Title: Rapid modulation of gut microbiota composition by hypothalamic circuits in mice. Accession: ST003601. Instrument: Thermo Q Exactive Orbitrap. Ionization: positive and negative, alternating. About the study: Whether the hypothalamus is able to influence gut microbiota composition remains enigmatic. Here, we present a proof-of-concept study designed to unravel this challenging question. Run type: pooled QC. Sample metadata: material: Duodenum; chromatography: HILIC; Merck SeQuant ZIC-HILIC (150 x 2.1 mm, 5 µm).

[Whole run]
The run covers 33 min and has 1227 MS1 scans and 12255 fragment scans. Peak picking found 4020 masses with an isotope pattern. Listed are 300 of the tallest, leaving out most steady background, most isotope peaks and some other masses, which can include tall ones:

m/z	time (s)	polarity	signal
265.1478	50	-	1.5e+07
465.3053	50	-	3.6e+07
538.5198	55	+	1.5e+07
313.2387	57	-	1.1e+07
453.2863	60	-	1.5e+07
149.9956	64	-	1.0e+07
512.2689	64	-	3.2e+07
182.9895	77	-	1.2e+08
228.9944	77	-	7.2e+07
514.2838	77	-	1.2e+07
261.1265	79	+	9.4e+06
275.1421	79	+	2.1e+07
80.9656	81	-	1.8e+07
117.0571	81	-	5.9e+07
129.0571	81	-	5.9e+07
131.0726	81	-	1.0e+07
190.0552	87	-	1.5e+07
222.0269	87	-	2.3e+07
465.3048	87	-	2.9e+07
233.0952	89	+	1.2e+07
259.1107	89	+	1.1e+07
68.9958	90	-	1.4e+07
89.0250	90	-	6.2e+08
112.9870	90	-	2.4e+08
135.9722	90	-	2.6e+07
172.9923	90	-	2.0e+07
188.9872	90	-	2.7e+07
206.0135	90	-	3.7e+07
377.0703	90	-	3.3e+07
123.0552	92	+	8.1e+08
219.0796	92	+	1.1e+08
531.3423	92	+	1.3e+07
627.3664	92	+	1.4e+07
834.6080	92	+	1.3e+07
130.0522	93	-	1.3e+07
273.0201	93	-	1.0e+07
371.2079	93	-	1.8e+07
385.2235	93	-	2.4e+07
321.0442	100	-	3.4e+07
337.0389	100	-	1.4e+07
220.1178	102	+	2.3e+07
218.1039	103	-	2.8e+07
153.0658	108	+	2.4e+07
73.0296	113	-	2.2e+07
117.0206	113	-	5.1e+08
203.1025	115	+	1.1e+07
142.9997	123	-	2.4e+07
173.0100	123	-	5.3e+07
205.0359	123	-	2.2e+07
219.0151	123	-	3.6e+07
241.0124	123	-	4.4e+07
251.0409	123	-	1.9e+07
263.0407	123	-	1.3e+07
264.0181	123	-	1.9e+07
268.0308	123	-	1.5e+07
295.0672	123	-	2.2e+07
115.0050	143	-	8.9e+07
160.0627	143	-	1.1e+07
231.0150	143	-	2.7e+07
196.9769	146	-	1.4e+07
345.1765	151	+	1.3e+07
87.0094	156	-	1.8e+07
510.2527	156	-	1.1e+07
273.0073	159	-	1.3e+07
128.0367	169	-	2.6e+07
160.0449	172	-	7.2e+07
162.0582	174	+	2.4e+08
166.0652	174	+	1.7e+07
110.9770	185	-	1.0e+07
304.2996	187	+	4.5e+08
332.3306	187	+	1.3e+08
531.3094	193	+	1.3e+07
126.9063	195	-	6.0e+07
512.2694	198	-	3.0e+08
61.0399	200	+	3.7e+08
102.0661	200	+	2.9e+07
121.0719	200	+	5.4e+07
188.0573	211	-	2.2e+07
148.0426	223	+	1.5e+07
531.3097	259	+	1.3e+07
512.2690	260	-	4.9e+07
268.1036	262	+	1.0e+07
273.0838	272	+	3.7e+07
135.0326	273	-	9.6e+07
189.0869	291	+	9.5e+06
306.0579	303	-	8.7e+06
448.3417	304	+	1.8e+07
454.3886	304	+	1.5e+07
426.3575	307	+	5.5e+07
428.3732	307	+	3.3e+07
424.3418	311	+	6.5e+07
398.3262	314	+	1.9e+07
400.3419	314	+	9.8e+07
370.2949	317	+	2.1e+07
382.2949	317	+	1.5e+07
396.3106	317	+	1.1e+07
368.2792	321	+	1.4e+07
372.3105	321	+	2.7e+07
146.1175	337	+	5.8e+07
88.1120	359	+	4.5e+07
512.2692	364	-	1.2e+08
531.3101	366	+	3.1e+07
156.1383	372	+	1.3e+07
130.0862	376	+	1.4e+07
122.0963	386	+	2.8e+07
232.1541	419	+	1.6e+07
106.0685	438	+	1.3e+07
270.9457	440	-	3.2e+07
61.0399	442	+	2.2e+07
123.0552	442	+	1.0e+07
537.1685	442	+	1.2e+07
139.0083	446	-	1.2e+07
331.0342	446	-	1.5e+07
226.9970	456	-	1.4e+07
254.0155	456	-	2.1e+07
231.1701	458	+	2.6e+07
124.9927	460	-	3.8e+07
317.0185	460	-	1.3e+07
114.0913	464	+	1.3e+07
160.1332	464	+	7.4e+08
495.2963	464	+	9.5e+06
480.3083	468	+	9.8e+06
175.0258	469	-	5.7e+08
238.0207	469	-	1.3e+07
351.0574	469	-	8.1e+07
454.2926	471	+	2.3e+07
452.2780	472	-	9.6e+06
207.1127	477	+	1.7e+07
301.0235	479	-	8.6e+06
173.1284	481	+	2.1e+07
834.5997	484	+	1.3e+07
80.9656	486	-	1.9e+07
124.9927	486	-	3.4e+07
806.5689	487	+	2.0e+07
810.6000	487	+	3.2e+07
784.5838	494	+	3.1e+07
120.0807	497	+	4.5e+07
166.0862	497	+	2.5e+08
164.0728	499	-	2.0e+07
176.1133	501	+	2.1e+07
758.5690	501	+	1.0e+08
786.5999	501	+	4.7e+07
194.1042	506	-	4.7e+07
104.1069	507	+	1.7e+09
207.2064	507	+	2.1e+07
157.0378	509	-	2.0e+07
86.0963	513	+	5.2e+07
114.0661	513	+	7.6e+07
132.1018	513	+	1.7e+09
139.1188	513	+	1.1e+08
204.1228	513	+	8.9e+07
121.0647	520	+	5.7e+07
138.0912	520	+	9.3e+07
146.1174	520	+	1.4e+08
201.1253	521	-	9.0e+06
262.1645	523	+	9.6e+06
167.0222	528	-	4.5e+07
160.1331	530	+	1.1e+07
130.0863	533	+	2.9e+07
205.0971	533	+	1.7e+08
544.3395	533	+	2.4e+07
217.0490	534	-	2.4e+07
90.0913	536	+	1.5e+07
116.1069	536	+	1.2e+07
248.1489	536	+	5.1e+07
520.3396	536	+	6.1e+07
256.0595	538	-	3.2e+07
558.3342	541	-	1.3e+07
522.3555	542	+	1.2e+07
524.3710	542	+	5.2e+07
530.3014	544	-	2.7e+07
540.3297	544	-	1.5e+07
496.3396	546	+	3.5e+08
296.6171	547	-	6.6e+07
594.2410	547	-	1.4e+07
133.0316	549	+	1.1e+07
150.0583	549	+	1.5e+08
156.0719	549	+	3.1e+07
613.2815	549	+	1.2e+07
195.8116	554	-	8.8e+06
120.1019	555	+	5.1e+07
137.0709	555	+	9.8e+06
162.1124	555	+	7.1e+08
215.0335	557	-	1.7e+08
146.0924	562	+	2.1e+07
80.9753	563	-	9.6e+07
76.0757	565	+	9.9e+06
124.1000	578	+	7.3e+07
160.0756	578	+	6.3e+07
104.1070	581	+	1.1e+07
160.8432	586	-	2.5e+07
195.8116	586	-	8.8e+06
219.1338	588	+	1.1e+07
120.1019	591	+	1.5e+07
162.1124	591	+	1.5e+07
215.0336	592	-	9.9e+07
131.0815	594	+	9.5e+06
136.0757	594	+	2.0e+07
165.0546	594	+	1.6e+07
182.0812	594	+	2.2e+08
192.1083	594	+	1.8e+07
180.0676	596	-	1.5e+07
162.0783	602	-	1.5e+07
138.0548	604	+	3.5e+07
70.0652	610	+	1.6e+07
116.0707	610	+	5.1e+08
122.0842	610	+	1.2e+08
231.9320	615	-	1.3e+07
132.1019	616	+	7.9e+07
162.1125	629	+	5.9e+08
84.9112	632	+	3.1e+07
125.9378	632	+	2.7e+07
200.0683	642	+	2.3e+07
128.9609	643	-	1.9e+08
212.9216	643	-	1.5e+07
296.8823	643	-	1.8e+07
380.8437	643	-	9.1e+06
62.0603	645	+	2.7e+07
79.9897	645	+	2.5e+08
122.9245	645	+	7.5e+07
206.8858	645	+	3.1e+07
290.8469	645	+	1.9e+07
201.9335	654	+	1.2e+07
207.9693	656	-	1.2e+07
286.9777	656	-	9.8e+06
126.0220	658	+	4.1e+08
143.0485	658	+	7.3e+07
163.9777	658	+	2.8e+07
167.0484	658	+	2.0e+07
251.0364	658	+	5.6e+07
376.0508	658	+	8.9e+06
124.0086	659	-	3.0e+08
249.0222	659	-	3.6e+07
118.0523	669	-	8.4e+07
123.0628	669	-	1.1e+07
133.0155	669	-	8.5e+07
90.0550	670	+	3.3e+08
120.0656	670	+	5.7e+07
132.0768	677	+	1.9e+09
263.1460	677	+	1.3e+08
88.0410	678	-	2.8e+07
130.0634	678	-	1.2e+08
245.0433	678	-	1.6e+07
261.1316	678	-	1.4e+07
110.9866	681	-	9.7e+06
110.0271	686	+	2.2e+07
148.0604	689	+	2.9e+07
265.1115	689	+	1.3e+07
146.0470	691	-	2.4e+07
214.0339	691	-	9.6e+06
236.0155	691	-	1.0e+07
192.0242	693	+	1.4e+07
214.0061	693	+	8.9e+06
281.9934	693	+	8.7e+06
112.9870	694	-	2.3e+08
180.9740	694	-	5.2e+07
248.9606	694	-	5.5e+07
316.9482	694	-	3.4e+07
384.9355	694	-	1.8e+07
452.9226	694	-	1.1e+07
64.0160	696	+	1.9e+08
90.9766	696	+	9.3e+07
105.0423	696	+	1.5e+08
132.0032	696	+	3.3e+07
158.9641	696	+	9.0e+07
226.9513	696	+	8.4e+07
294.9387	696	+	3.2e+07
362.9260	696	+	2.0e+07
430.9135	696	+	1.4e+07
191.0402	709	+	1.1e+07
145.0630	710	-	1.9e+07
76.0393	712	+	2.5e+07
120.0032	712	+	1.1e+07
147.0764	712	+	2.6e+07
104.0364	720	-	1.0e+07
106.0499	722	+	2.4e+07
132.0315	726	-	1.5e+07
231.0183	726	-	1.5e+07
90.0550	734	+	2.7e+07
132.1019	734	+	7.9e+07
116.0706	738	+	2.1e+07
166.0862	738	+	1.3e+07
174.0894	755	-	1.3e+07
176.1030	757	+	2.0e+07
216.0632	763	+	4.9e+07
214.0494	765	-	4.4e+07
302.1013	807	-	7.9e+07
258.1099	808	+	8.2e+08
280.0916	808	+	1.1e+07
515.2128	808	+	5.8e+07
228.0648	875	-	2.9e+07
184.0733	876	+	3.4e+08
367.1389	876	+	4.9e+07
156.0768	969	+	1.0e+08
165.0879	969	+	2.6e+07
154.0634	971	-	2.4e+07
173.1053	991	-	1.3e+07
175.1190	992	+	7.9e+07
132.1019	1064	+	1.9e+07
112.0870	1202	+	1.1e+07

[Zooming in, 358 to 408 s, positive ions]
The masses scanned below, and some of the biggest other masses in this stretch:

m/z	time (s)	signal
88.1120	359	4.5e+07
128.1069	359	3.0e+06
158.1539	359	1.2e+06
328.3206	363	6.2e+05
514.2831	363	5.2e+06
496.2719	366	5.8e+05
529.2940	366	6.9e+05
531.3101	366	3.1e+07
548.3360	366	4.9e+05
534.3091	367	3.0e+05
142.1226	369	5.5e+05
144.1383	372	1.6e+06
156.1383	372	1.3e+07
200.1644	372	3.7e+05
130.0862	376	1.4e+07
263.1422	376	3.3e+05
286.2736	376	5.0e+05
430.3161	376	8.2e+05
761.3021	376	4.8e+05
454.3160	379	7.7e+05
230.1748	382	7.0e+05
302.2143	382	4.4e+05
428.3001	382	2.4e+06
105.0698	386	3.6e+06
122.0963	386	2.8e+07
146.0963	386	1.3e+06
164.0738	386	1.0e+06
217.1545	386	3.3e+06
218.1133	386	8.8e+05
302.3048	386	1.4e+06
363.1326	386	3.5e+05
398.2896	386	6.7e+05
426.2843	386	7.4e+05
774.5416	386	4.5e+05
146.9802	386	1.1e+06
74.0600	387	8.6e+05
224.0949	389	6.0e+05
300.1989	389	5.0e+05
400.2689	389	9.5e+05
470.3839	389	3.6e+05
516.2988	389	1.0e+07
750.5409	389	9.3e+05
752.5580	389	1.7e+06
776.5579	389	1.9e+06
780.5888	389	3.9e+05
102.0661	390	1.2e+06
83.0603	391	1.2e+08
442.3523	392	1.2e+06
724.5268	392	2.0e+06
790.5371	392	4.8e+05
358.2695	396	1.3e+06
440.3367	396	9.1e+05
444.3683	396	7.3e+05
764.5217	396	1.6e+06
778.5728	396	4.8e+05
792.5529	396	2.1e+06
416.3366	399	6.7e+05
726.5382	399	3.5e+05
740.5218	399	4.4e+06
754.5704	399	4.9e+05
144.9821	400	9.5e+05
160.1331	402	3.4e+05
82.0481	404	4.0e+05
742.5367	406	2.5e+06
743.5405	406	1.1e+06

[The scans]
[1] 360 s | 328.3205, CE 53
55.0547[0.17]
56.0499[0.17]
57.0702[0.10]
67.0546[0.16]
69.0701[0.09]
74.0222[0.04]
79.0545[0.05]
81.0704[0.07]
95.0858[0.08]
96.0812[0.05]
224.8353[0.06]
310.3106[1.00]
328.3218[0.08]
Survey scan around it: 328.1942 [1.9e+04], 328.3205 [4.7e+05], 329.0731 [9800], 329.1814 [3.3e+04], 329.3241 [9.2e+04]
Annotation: Likely formula C20H41NO2 ([M+H]+, ion C20H42NO2+). Estimated probability 0.93.
Peak formulas, by exact mass: 328.3218: C20H42NO2+ (precursor); 310.3106: C20H40NO+ (H2O lost); 96.0812: C6H10N+; 95.0858: C7H11+; 81.0704: C6H9+; 79.0545: C6H7+; 69.0701: C5H9+; 67.0546: C5H7+; 57.0702: C4H9+; 56.0499: C3H6N+; 55.0547: C4H7+

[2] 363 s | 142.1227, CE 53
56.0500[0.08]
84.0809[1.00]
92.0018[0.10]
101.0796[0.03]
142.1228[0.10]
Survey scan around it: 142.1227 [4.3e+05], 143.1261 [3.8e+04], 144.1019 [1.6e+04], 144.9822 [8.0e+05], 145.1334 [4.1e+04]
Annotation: Likely formula C8H15NO ([M+H]+, ion C8H16NO+). Estimated probability 0.96.
Structure candidates for C8H15NO [M+H]+, most likely first: Pelletierine, CC(=O)CC1CCCCN1 42%; Hygrine, CC(=O)CC1CCCN1C 7%; 3-prop-2-enoxypiperidine, C=CCOC1CCCNC1 5%; something else 46%
Peak formulas, by exact mass: 142.1228: C8H16NO+ (precursor); 84.0809: C5H10N+ (C3H6O lost); 56.0500: C3H6N+ (C5H10O lost)

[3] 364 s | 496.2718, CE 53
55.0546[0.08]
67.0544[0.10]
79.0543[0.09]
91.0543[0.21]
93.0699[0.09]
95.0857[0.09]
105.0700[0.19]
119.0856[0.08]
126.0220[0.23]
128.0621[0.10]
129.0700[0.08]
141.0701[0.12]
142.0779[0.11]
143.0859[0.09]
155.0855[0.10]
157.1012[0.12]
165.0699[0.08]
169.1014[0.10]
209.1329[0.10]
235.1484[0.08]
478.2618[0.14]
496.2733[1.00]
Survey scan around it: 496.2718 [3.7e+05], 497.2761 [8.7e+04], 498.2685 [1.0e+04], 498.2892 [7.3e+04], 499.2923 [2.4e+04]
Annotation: Ion formula probably C26H42NO6S+. Another ion of the same compound would help confirm this. Estimated probability 0.67.
Peak formulas, by exact mass: 496.2733: C26H42NO6S+ (precursor); 478.2618: C26H40NO5S+ (H2O lost); 235.1484: C18H19+; 209.1329: C16H17+; 169.1014: C13H13+; 165.0699: C13H9+; 157.1012: C12H13+; 155.0855: C12H11+; 143.0859: C11H11+; 142.0779: C11H10+•; 141.0701: C11H9+; 129.0700: C10H9+; 128.0621: C10H8+•; 126.0220: C2H8NO3S+; 119.0856: C9H11+; 105.0700: C8H9+; 95.0857: C7H11+; 93.0699: C7H9+; 91.0543: C7H7+; 79.0543: C6H7+; 67.0544: C5H7+; 55.0546: C4H7+

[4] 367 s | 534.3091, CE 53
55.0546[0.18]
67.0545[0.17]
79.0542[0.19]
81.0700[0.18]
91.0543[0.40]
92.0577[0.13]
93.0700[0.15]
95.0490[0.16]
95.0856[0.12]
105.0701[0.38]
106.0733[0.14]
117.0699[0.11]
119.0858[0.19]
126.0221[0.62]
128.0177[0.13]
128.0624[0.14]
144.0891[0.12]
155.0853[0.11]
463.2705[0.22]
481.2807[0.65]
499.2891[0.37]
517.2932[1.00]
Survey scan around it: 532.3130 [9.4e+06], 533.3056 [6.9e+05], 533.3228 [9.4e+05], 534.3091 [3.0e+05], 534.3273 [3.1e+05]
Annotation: By mass alone: 155.0853 C12H11+, 119.0858 C9H11+, 117.0699 C9H9+, 105.0701 C8H9+, 95.0856 C7H11+, 95.0490 C6H7O+, 93.0700 C7H9+, 91.0543 C7H7+, 81.0700 C6H9+, 79.0542 C6H7+, 67.0545 C5H7+, 55.0546 C4H7+. Possible markers: 91.0543 (benzyl or tropylium). Formula: undetermined. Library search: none. The spectrum may be mixed.

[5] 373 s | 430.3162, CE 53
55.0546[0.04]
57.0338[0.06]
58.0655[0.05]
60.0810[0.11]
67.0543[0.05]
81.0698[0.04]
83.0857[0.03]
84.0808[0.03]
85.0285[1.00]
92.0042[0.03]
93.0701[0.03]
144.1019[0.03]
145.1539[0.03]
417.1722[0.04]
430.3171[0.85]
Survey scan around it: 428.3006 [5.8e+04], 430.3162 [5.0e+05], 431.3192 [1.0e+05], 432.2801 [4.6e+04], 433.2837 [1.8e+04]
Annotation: Level 3: CAR 16:1;O2 | C23H43NO6 | [M+H]+. Only the carbons, unsaturation and extra oxygens of the chain are known.
Peak formulas, by exact mass: 430.3171: C23H44NO6+ (precursor); 85.0285: C4H5O2+; 67.0543: C5H7+; 60.0810: C3H10N+; 58.0655: C3H8N+; 57.0338: C3H5O+; 55.0546: C4H7+

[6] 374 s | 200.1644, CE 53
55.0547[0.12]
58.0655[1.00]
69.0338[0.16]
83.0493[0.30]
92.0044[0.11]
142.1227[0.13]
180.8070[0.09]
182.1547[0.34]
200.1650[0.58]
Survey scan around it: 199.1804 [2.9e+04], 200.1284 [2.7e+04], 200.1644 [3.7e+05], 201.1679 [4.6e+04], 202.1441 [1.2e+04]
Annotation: Ion formula C11H22NO2+; adduct and structure open. Estimated probability 1.00.
Peak formulas, by exact mass: 200.1650: C11H22NO2+ (precursor); 182.1547: C11H20NO+ (H2O lost); 142.1227: C8H16NO+ (C3H6O lost); 83.0493: C5H7O+ (C6H15NO lost); 69.0338: C4H5O+ (C7H17NO lost); 58.0655: C3H8N+ (C8H14O2 lost); 55.0547: C4H7+ (C7H15NO2 lost)

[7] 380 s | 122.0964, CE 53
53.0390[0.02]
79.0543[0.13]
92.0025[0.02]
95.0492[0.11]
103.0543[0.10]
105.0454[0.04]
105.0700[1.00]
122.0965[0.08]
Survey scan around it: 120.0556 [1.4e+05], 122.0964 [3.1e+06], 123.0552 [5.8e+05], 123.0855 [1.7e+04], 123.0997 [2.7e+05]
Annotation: [M+H]+, C8H11N, C(CN)c1ccccc1, Phenethylamine [level 2].
Peak formulas, by exact mass: 122.0965: C8H12N+ (precursor); 105.0700: C8H9+ (NH3 lost); 79.0543: C6H7+ (C2H5N lost); 53.0390: C4H5+ (C4H7N lost)

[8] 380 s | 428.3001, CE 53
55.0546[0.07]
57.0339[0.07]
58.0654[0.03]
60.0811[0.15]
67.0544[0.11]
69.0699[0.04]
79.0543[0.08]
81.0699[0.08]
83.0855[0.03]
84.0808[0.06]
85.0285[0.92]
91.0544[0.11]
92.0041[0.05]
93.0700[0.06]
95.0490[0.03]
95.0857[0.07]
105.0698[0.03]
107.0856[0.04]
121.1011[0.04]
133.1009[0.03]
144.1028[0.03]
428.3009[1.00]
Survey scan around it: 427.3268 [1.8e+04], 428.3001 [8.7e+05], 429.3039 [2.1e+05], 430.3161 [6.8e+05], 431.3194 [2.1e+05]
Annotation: Fragments are those of a acylcarnitine. Mass fits CAR 16:2;O2, C23H41NO6, as [M+H]+.
Peak formulas, by exact mass: 428.3009: C23H42NO6+ (precursor); 121.1011: C9H13+; 107.0856: C8H11+; 95.0857: C7H11+; 93.0700: C7H9+; 91.0544: C7H7+; 85.0285: C4H5O2+; 84.0808: C5H10N+; 81.0699: C6H9+; 79.0543: C6H7+; 69.0699: C5H9+; 67.0544: C5H7+; 60.0811: C3H10N+; 57.0339: C3H5O+; 55.0546: C4H7+

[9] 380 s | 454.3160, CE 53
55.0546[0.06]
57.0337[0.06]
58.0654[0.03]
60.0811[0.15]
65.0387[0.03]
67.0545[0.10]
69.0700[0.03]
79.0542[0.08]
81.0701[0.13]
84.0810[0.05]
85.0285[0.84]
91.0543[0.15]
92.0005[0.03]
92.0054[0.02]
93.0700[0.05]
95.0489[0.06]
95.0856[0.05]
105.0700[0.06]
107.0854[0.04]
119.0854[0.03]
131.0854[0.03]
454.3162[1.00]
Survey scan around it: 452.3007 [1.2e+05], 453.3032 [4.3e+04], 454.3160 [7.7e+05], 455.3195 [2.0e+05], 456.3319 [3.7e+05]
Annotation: Level 3: CAR 18:3;O2 | C25H43NO6 | [M+H]+.
Peak formulas, by exact mass: 454.3162: C25H44NO6+ (precursor); 107.0854: C8H11+; 105.0700: C8H9+; 95.0856: C7H11+; 95.0489: C6H7O+; 93.0700: C7H9+; 91.0543: C7H7+; 85.0285: C4H5O2+; 84.0810: C5H10N+; 81.0701: C6H9+; 79.0542: C6H7+; 67.0545: C5H7+; 60.0811: C3H10N+; 57.0337: C3H5O+; 55.0546: C4H7+

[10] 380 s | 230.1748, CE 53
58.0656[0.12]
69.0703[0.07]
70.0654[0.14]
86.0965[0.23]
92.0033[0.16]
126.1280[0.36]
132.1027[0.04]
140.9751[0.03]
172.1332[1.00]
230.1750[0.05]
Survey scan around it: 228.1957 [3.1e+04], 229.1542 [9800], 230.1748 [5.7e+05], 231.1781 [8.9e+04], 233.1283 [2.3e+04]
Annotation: Likely formula C12H23NO3 ([M+H]+, ion C12H24NO3+). Estimated probability 0.92.
Structure candidates for C12H23NO3 [M+H]+, most likely first: 4-methyl-2-[(2-methyl-4-oxopentan-2-yl)amino]pentanoic acid, CC(=O)CC(C)(C)NC(CC(C)C)C(=O)O 8%; CCC(C)C(NC(C)(C)CC(C)=O)C(=O)O (in silico) 5%; something else 87%
Peak formulas, by exact mass: 230.1750: C12H24NO3+ (precursor); 172.1332: C9H18NO2+ (C3H6O lost); 126.1280: C8H16N+ (C4H8O3 lost); 86.0965: C5H12N+ (C7H12O3 lost); 70.0654: C4H8N+ (C8H16O3 lost); 69.0703: C5H9+ (C7H15NO3 lost); 58.0656: C3H8N+ (C9H16O3 lost)

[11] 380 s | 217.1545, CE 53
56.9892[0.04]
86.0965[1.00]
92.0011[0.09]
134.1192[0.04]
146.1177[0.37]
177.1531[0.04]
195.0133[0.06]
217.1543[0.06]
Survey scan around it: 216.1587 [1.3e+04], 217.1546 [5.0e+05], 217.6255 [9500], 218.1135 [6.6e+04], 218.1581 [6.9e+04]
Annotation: Likely formula C10H20N2O3 ([M+H]+, ion C10H21N2O3+). Estimated probability 0.98. Class: Carboxylic acids and derivatives.
Peak formulas, by exact mass: 217.1543: C10H21N2O3+ (precursor); 146.1177: C7H16NO2+ (C3H5NO lost); 86.0965: C5H12N+ (C5H9NO3 lost)

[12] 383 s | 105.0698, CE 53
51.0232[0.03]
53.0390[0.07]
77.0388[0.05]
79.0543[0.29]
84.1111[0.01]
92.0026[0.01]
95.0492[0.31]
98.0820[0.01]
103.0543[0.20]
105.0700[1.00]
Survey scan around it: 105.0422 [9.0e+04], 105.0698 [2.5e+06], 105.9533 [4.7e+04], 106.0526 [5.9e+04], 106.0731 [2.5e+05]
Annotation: Elutes with scan 7, and the two masses fit one molecule, C8H11N, as [M+H]+ there and [M+H-NH3]+ here. The ion is then C8H9+.

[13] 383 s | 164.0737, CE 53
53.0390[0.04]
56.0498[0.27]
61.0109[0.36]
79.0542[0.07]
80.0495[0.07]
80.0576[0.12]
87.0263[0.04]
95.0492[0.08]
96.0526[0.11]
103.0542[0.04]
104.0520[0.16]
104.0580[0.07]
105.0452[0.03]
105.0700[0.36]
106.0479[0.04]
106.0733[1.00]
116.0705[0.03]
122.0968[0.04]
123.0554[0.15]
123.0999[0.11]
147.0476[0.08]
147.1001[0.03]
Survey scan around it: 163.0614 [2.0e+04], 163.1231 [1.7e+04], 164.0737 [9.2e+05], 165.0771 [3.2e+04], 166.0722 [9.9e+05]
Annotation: Ion formula C6H14NO2S+; adduct and structure open. Some main peaks are unassigned, so the spectrum may be mixed.

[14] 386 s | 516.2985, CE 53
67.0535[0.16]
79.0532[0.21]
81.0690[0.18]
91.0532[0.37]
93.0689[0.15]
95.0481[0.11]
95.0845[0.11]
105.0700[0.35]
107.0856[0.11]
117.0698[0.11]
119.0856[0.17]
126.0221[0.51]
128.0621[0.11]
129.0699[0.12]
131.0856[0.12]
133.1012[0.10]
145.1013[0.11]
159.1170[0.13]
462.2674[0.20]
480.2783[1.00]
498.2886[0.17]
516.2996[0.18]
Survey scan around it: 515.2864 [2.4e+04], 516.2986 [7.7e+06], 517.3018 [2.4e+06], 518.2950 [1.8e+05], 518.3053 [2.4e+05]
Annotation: [M+H]+ of C26H45NO7S; a weak lead is taurohyocholic acid, CC(CCC(=O)NCCS(=O)(=O)O)C1CCC2C3C(O)C(O)C4CC(O)CCC4(C)C3CCC12C or something close to it. Estimated probability 0.61. Class: Steroids and steroid derivatives.
Peak formulas, by exact mass: 516.2996: C26H46NO7S+ (precursor); 498.2886: C26H44NO6S+ (H2O lost); 480.2783: C26H42NO5S+ (2 H2O lost); 462.2674: C26H40NO4S+ (3 H2O lost); 159.1170: C12H15+; 145.1013: C11H13+; 133.1012: C10H13+; 131.0856: C10H11+; 129.0699: C10H9+; 128.0621: C10H8+•; 126.0221: C2H8NO3S+; 119.0856: C9H11+; 117.0698: C9H9+; 107.0856: C8H11+; 105.0700: C8H9+; 67.0535: C5H7+

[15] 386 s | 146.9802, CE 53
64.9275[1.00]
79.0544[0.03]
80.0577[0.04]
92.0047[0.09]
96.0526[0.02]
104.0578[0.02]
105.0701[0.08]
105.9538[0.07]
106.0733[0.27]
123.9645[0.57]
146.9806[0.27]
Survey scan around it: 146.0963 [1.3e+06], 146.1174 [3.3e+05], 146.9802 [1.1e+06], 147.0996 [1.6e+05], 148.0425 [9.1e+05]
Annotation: Likely inorganic or metal-containing ion. A better scan would help confirm this. Estimated probability 0.78.

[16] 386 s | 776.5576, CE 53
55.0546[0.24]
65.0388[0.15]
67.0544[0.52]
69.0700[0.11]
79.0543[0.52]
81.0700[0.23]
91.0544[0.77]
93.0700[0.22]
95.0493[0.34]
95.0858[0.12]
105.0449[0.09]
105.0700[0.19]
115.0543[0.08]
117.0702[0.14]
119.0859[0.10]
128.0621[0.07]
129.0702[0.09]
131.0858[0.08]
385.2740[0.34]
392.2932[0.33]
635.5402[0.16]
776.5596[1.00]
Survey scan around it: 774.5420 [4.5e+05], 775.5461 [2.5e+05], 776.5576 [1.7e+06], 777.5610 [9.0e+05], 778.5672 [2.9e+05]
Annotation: Ion formula probably C45H79NO7P+. Estimated probability 0.59.
Peak formulas, by exact mass: 776.5596: C45H79NO7P+ (precursor); 635.5402: C43H71O3+ (C2H8NO4P lost); 392.2932: C20H43NO4P+; 385.2740: C25H37O3+; 131.0858: C10H11+; 129.0702: C10H9+; 119.0859: C9H11+; 117.0702: C9H9+; 115.0543: C9H7+; 105.0700: C8H9+; 95.0858: C7H11+; 95.0493: C6H7O+; 93.0700: C7H9+; 91.0544: C7H7+; 81.0700: C6H9+; 79.0543: C6H7+; 69.0700: C5H9+; 67.0544: C5H7+; 65.0388: C5H5+; 55.0546: C4H7+

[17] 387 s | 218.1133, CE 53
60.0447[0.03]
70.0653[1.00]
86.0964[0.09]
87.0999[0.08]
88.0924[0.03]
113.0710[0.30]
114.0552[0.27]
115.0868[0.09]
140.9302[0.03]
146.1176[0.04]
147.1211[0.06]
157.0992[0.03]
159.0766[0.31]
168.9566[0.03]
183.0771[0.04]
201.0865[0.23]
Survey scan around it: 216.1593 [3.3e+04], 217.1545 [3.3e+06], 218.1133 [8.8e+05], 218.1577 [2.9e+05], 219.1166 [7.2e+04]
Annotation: Level 2: Acetylcitrulline | C8H15N3O4 | [M+H]+ | CC(=O)NC(CCCNC(N)=O)C(=O)O. Belongs to Carboxylic acids and derivatives.
Peak formulas, by exact mass: 201.0865: C8H13N2O4+ (NH3 lost); 183.0771: C8H11N2O3+ (H2O + NH3 lost); 159.0766: C6H11N2O3+ (*C(CCCNC(N)=O)C(=O)O); 115.0868: C5H11N2O+ (C3H5NO3 lost); 114.0552: C5H8NO2+ (C3H8N2O2 lost); 113.0710: C5H9N2O+ (C3H7NO3 lost); 70.0653: C4H8N+ (C4H8N2O4 lost); 60.0447: C2H6NO+ (C6H10N2O3 lost)

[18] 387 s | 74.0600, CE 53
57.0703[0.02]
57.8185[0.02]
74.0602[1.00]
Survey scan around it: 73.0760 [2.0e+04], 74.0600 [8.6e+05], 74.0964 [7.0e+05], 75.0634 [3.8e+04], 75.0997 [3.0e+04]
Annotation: Ion formula C3H8NO+; adduct and structure open. A better scan would help confirm this.

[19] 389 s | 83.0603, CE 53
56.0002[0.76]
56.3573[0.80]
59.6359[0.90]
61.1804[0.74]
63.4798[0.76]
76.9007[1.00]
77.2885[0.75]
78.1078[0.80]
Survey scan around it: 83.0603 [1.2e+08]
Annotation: Ion formula probably C4H7N2+. Some main peaks are unassigned, so the spectrum may be mixed.

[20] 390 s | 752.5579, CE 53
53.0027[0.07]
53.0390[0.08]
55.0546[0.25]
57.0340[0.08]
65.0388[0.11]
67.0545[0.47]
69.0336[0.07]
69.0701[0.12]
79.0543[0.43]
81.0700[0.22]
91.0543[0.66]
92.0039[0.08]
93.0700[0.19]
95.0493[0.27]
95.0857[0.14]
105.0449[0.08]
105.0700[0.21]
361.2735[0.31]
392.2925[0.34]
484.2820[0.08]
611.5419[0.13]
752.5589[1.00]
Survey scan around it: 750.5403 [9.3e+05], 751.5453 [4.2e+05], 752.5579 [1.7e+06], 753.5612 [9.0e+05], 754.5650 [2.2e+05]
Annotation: Likely formula C43H78NO7P ([M+H]+, ion C43H79NO7P+). Estimated probability 0.95. Class: Glycerophospholipids.
Peak formulas, by exact mass: 752.5589: C43H79NO7P+ (precursor); 611.5419: C41H71O3+ (C2H8NO4P lost); 484.2820: C25H43NO6P+; 392.2925: C20H43NO4P+; 361.2735: C23H37O3+; 105.0700: C8H9+; 95.0857: C7H11+; 95.0493: C6H7O+; 93.0700: C7H9+; 91.0543: C7H7+; 81.0700: C6H9+; 79.0543: C6H7+; 69.0701: C5H9+; 69.0336: C4H5O+; 67.0545: C5H7+; 65.0388: C5H5+; 57.0340: C3H5O+; 55.0546: C4H7+; 53.0390: C4H5+; 53.0027: C3HO+

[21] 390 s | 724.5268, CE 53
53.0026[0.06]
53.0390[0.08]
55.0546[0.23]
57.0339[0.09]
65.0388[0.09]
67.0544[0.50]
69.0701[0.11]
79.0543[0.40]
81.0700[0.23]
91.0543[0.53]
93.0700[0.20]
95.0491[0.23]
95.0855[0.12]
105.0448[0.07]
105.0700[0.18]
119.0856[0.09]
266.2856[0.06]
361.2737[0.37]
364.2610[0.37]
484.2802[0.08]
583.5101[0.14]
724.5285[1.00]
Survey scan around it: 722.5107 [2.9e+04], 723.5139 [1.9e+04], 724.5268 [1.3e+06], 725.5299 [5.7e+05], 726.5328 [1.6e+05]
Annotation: Likely formula C41H74NO7P ([M+H]+, ion C41H75NO7P+). Estimated probability 0.96. Class: Glycerophospholipids.
Peak formulas, by exact mass: 724.5285: C41H75NO7P+ (precursor); 583.5101: C39H67O3+ (C2H8NO4P lost); 364.2610: C18H39NO4P+; 361.2737: C23H37O3+; 119.0856: C9H11+; 105.0700: C8H9+; 95.0855: C7H11+; 95.0491: C6H7O+; 93.0700: C7H9+; 91.0543: C7H7+; 81.0700: C6H9+; 79.0543: C6H7+; 69.0701: C5H9+; 67.0544: C5H7+; 65.0388: C5H5+; 57.0339: C3H5O+; 55.0546: C4H7+; 53.0390: C4H5+; 53.0026: C3HO+

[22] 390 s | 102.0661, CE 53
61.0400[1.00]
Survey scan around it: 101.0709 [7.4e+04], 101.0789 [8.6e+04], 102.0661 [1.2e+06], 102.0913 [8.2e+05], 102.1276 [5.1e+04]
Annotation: Ion formula C3H8N3O+; adduct and structure open. Estimated probability 1.00.

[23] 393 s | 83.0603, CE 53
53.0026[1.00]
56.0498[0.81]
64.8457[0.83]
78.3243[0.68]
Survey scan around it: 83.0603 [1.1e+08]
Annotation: Likely formula C4H6N2 ([M+H]+, ion C4H7N2+). Some main peaks are unassigned, so the spectrum may be mixed.

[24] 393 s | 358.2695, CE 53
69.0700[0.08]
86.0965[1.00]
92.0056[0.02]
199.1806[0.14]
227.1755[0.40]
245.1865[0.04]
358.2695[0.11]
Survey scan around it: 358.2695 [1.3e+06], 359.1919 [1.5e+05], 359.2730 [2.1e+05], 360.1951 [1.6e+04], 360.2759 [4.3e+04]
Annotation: Likely formula C18H35N3O4 ([M+H]+, ion C18H36N3O4+). Estimated probability 0.97.
Structure candidates for C18H35N3O4 [M+H]+, most likely first: Leu-leu-leu, CC(C)CC(N)C(=O)NC(CC(C)C)C(=O)NC(CC(C)C)C(=O)O 15%; Ile-Ile-Ile, CCC(C)C(N)C(=O)NC(C(=O)NC(C(=O)O)C(C)CC)C(C)CC 4%; something else 81%
Peak formulas, by exact mass: 358.2695: C18H36N3O4+ (precursor); 245.1865: C12H25N2O3+ (C6H11NO lost); 227.1755: C12H23N2O2+ (C6H13NO2 lost); 199.1806: C11H23N2O+ (C7H13NO3 lost); 86.0965: C5H12N+; 69.0700: C5H9+

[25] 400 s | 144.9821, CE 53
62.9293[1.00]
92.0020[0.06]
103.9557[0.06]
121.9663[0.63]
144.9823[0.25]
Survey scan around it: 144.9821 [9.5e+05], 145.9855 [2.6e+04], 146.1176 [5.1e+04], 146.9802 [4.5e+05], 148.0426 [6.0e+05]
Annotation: Likely inorganic or metal-containing ion. Estimated probability 0.80.

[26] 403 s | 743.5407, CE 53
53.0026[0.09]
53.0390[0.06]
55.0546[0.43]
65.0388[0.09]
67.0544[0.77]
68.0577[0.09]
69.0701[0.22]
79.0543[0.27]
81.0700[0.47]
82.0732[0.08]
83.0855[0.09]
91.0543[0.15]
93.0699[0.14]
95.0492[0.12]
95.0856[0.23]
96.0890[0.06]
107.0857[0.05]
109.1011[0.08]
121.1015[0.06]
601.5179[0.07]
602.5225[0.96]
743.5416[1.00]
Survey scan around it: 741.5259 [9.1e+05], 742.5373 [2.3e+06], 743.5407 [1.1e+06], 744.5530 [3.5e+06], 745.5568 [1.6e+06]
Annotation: Ion formula C41H77NO8P+; adduct and structure open. The selected precursor is its M+1 isotope peak. Estimated probability 0.98.

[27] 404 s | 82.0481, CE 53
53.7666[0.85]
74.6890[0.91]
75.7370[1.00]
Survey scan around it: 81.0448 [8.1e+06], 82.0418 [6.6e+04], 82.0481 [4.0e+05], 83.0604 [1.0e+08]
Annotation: Ion formula C4H5N2+; adduct and structure open. The selected precursor is its M+1 isotope peak.

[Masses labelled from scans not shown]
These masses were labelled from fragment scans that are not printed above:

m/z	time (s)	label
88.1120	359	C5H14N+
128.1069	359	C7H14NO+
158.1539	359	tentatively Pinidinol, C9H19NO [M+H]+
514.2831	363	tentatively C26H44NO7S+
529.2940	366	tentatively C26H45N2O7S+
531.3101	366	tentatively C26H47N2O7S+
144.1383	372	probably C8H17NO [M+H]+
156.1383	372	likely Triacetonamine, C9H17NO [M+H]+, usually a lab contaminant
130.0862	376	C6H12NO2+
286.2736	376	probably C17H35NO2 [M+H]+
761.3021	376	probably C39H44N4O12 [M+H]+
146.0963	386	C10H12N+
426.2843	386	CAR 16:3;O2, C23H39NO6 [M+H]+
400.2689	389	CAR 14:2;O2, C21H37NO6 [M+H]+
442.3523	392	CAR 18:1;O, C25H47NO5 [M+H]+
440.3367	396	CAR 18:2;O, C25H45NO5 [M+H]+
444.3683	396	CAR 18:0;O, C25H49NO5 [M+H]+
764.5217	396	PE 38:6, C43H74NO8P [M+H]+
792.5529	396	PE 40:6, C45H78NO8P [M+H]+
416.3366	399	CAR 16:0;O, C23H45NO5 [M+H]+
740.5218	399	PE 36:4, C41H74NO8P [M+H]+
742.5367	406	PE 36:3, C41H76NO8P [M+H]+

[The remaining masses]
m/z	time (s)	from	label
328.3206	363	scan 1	probably C20H41NO2 [M+H]+
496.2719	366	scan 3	tentatively C26H42NO6S+
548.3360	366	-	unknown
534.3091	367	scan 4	unknown
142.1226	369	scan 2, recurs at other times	probably C8H15NO [M+H]+ (perhaps background, or a peak's tail)
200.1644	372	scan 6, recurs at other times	C11H22NO2+ (perhaps background, or a peak's tail)
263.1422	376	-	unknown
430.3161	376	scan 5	CAR 16:1;O2, C23H43NO6 [M+H]+
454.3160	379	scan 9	CAR 18:3;O2, C25H43NO6 [M+H]+
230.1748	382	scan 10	probably C12H23NO3 [M+H]+
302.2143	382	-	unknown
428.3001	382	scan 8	CAR 16:2;O2, C23H41NO6 [M+H]+
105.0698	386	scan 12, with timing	probably [M+H-NH3]+ of the molecule that gives 122.0963 (putatively Phenethylamine)
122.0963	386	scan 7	putatively Phenethylamine, C8H11N [M+H]+
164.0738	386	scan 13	probably C6H14NO2S+ (the spectrum may be mixed)
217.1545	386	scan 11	probably C10H20N2O3 [M+H]+
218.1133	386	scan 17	putatively Acetylcitrulline, C8H15N3O4 [M+H]+
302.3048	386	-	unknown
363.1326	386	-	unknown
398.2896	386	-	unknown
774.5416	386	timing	probably [M+Na]+ of the molecule that gives 752.5580 (C43H78NO7P)
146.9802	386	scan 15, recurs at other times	probably an inorganic or metal-containing ion (perhaps background, or a peak's tail)
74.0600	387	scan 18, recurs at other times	probably C3H8NO+ (perhaps background, or a peak's tail)
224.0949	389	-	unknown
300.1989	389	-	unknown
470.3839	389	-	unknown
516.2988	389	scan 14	tentatively taurohyocholic acid or an isomer, C26H45NO7S [M+H]+
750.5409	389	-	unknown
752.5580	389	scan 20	probably C43H78NO7P [M+H]+
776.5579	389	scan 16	tentatively C45H79NO7P+
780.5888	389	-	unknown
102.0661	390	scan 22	C3H8N3O+
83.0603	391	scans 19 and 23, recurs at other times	probably C4H6N2 [M+H]+ (the spectrum may be mixed) (perhaps background, or a peak's tail)
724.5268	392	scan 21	probably C41H74NO7P [M+H]+
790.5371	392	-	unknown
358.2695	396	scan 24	probably C18H35N3O4 [M+H]+
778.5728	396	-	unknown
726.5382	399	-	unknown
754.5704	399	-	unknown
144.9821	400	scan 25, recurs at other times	probably an inorganic or metal-containing ion (perhaps background, or a peak's tail)
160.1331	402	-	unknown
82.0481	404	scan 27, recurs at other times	perhaps an isotope peak of C4H5N2+ (perhaps background, or a peak's tail)
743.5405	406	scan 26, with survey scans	probably an isotope peak of 742.5367

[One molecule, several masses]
- At 386 s, 2 masses probably come from one molecule, putatively Phenethylamine (C8H11N): 122.0963 [M+H]+ and 105.0698 [M+H-NH3]+.
- At 389 s, 2 masses probably come from one molecule, C43H78NO7P: 752.5580 [M+H]+ and 774.5416 [M+Na]+.